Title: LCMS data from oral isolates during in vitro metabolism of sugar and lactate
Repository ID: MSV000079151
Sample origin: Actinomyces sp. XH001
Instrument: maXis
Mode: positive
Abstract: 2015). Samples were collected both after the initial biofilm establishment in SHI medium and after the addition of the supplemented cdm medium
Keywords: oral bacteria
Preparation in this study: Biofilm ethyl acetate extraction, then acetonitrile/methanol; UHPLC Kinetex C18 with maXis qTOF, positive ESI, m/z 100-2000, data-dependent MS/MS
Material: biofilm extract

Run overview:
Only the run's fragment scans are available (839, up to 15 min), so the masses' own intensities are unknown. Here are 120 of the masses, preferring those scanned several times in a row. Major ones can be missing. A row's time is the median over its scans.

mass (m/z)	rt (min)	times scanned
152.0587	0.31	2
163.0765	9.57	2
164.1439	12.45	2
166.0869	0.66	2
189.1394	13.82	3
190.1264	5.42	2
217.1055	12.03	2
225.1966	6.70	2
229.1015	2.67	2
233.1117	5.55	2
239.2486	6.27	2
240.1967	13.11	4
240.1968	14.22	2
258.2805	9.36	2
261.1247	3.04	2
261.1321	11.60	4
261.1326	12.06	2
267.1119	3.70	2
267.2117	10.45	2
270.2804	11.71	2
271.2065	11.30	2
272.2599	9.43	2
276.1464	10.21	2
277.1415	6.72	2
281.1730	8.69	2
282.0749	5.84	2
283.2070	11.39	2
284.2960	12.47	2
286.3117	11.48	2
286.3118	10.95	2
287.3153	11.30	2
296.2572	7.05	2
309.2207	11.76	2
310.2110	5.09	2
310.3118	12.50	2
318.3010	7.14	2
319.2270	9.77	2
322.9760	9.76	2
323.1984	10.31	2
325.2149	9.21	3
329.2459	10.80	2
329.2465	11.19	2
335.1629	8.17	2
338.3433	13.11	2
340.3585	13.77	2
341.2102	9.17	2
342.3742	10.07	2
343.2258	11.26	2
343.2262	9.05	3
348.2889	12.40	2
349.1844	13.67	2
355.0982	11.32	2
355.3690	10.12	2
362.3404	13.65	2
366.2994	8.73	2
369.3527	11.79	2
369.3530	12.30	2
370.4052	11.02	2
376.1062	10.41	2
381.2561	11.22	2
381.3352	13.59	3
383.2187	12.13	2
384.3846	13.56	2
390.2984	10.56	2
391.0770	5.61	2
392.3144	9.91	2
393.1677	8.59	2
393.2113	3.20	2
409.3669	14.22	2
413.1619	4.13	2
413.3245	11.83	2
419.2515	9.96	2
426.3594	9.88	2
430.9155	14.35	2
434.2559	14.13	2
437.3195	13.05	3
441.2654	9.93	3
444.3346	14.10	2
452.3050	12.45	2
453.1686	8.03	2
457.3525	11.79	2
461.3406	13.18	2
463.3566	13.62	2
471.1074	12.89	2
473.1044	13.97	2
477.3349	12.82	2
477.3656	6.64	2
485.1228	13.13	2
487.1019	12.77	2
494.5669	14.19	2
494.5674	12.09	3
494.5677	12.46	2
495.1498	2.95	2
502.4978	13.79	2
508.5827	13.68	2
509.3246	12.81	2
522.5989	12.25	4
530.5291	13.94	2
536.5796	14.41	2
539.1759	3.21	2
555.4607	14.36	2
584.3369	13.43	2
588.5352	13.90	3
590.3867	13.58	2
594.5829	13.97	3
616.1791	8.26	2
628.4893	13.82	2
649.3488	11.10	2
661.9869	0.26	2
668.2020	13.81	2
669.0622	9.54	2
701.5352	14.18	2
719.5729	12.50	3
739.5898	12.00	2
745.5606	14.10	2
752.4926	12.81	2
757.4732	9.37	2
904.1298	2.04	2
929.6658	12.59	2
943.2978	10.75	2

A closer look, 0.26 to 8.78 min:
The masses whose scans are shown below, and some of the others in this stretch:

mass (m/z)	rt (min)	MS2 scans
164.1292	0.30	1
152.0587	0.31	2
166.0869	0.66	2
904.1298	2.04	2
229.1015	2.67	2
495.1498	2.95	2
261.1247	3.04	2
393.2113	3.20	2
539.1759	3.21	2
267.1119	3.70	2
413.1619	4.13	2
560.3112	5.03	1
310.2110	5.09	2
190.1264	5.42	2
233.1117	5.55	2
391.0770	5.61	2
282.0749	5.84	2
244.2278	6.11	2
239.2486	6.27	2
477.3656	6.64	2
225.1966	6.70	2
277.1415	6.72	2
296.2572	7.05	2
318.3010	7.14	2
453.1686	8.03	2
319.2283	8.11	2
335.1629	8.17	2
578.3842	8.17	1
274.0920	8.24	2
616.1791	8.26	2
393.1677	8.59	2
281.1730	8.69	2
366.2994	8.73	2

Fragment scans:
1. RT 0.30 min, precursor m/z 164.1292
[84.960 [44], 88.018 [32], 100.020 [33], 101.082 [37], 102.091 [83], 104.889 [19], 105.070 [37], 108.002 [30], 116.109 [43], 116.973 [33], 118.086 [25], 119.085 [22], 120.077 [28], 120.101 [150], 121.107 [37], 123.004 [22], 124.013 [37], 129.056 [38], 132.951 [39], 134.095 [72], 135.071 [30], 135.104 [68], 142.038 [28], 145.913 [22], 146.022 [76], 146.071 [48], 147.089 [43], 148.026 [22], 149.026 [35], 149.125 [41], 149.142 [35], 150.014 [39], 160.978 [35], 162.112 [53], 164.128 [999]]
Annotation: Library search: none. No formula scored well. Neutral losses: C2H6O to 118.086. By mass alone: 118.086 C5H12NO2+.

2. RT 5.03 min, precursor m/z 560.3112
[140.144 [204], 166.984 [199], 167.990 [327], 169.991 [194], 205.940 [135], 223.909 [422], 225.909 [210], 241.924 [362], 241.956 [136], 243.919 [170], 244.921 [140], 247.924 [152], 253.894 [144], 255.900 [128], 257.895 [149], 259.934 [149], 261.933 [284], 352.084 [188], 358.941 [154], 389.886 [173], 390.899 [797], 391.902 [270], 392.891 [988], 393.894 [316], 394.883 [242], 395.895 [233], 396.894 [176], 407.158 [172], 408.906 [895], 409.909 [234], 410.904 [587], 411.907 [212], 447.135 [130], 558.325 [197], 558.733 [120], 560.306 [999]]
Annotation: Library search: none. No formula scored well. By mass alone: 140.144 C9H18N+.

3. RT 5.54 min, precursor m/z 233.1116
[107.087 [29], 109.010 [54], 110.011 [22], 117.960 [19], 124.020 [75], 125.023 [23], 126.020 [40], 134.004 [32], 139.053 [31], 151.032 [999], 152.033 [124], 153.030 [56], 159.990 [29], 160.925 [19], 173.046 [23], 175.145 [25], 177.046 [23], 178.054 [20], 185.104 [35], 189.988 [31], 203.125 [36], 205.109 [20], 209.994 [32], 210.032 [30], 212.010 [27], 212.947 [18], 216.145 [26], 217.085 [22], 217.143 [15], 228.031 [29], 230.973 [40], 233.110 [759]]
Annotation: Tentatively N-Cyclohexyl-1,3-benzothiazol-2-amine, c1ccc2sc(NC3CCCCC3)nc2c1 (C13H16N2S, [M+H]+). This scan alone may not settle the call. Estimated probability 0.50.
Assigned peaks: 109.010 C6H5S+; 124.020 C6H6NS+; 151.032 C7H7N2S+ (loss of C6H10); 233.110 C13H17N2S+ precursor
Structure candidates for C13H16N2S [M+H]+, most likely first: 50% N-Cyclohexyl-1,3-benzothiazol-2-amine, c1ccc2sc(NC3CCCCC3)nc2c1; 50% none of these

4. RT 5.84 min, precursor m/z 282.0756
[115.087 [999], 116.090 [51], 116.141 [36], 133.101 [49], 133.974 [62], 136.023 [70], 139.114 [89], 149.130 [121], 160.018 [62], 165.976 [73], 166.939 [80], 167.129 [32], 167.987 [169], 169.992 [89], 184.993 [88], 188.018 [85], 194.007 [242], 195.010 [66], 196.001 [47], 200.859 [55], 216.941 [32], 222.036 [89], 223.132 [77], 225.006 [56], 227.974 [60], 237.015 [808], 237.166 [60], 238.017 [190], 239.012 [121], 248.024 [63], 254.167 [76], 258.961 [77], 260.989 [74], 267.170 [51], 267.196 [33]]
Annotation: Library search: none. No formula scored well. Neutral losses: C2H7N to 237.015. By mass alone: 115.087 C5H11N2O+.

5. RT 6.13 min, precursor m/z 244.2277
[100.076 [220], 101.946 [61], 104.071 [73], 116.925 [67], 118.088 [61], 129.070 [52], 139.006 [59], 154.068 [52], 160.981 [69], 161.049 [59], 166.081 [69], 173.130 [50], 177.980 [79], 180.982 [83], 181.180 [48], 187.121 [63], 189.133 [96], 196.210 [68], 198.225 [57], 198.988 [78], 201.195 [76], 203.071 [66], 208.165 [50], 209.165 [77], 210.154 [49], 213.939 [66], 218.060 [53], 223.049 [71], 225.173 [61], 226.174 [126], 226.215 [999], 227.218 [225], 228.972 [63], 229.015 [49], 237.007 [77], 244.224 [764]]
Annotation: Likely formula C14H29NO2 ([M+H]+, ion C14H30NO2+). Estimated probability 0.79.
Assigned peaks: 100.076 C5H10NO+; 104.071 C4H10NO2+; 226.215 C14H28NO+ (loss of H2O); 244.224 C14H30NO2+ precursor

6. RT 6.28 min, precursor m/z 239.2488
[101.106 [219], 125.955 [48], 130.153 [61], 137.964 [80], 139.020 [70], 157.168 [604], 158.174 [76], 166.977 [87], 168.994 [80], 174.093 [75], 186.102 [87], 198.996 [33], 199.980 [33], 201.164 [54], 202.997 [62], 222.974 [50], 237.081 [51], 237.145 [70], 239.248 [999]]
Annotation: Likely formula C15H30N2 ([M+H]+, ion C15H31N2+). This scan alone may not settle the call. Estimated probability 0.81.
Assigned peaks: 101.106 C5H13N2+; 157.168 C9H21N2+ (loss of C6H10); 239.248 C15H31N2+ precursor
Structure candidates for C15H30N2 [M+H]+, most likely first: 16% CCCCN(C=NC1CCCCC1)CCCC (in silico); 84% none of these

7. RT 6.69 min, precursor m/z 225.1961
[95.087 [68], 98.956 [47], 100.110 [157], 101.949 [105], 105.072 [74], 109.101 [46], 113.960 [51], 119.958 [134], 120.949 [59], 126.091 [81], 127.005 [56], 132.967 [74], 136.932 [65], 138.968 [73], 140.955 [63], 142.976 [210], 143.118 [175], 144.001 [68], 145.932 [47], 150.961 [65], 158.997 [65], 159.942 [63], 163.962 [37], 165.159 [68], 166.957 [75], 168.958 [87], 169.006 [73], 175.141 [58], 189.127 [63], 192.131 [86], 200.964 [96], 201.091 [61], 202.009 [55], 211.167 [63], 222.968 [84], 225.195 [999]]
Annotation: Best ion formula, uncertain: C13H25N2O+.

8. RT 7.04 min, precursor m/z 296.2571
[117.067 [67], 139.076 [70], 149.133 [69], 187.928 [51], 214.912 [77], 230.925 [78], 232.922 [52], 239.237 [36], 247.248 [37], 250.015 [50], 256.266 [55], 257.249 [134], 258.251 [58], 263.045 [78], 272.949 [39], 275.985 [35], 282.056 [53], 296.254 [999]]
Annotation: Best ion formula, uncertain: C16H35NNaO2+. This ion alone may not settle the call.

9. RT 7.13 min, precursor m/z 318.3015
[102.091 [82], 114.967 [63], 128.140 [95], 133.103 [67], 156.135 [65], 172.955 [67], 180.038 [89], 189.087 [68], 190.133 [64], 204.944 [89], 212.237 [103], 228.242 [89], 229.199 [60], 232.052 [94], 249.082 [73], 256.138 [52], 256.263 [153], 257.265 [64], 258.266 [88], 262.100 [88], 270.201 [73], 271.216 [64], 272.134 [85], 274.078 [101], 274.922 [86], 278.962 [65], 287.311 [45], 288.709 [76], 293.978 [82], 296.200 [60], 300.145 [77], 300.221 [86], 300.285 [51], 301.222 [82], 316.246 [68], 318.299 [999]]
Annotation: Best ion formula, uncertain: C18H40NO3+.

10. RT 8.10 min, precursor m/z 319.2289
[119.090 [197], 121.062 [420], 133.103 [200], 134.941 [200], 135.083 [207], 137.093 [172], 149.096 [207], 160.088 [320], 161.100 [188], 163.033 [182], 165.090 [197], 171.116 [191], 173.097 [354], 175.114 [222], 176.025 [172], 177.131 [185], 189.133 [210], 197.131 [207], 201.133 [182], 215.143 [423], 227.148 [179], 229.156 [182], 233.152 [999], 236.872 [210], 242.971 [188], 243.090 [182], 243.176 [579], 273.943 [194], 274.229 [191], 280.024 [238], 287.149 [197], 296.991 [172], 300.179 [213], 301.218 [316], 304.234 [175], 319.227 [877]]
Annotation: Composition C20H31O3+; not identified further.

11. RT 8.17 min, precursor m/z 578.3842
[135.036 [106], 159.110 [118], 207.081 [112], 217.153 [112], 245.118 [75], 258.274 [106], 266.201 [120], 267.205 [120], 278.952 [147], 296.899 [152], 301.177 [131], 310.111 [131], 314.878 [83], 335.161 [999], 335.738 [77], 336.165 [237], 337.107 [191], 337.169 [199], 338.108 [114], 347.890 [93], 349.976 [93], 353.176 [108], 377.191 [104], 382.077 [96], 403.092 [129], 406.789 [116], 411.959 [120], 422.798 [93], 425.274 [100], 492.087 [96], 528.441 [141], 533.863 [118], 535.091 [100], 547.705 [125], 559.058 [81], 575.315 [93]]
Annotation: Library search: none. Tentative formulas, best first: C29H57NO8P+, score 0.17.

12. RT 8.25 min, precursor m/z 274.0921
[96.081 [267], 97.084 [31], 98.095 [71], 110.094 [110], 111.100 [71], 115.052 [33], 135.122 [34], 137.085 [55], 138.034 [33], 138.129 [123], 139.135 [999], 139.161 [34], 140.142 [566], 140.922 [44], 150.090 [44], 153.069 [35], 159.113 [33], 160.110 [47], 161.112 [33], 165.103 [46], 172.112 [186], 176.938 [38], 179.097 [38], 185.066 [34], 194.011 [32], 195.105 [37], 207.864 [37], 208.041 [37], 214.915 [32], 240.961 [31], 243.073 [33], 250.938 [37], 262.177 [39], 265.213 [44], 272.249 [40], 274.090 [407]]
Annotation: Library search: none. No formula scored well. By mass alone: 98.095 C6H12N+.

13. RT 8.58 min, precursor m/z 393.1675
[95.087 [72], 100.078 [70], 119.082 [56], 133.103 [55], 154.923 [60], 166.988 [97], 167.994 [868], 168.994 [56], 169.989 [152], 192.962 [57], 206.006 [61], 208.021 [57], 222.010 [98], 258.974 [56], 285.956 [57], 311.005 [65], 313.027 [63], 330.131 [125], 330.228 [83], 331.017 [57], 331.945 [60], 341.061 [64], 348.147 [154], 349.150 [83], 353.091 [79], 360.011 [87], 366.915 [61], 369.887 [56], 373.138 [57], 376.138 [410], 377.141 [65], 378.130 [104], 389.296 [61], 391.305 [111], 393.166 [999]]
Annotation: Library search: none. No formula scored well. Neutral losses: NH3 to 376.138. By mass alone: 95.087 C7H11+.

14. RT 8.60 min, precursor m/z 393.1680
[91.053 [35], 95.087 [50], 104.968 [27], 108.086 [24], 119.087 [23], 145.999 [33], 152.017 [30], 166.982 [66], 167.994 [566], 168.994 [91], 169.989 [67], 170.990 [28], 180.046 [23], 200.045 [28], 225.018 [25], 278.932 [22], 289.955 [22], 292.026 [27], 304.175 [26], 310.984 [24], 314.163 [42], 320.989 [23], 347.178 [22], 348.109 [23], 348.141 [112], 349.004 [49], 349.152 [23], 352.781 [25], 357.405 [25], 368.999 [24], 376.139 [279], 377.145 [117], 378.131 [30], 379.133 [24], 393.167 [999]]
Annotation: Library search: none. No formula scored well. Neutral losses: NH3 to 376.139, CH3NO to 348.141. By mass alone: 95.087 C7H11+.

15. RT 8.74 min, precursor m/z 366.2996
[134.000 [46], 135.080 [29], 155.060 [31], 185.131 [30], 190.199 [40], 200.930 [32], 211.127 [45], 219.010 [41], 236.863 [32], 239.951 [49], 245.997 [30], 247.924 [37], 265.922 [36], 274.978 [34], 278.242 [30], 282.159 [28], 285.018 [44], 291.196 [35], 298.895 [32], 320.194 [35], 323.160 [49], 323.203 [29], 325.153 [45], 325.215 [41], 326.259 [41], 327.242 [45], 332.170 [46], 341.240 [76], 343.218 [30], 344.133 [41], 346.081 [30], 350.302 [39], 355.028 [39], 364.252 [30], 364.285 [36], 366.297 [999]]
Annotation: Composition C20H41NNaO3+; not identified further. This ion alone may not settle the call.

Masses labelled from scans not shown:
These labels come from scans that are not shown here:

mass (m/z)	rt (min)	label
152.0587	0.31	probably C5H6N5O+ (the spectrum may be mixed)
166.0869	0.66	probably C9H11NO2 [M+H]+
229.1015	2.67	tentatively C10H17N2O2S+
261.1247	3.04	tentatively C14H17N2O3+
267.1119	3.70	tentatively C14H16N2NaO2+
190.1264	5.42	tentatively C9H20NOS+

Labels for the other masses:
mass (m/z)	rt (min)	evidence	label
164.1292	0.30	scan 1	no label
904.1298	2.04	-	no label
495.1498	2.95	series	likely an ethoxylated polymer, in a series 44.026 Da apart in neutral mass
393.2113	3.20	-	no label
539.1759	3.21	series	likely an ethoxylated polymer, in a series 44.026 Da apart in neutral mass
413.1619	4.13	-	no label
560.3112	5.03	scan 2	no label
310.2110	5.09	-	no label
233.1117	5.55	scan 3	tentatively N-Cyclohexyl-1,3-benzothiazol-2-amine, C13H16N2S [M+H]+, usually a lab contaminant
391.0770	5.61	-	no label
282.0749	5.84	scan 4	no label
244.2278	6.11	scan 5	probably C14H29NO2 [M+H]+
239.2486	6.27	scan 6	probably C15H30N2 [M+H]+
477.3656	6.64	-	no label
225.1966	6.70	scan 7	tentatively C13H25N2O+
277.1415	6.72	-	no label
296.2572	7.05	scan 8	tentatively C16H35NNaO2+
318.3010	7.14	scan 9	tentatively C18H40NO3+
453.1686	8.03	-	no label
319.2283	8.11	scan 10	probably C20H31O3+
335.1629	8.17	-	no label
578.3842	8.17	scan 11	no label
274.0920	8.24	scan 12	no label
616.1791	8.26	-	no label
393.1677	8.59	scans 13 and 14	no label
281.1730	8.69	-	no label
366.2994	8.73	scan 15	probably C20H41NNaO3+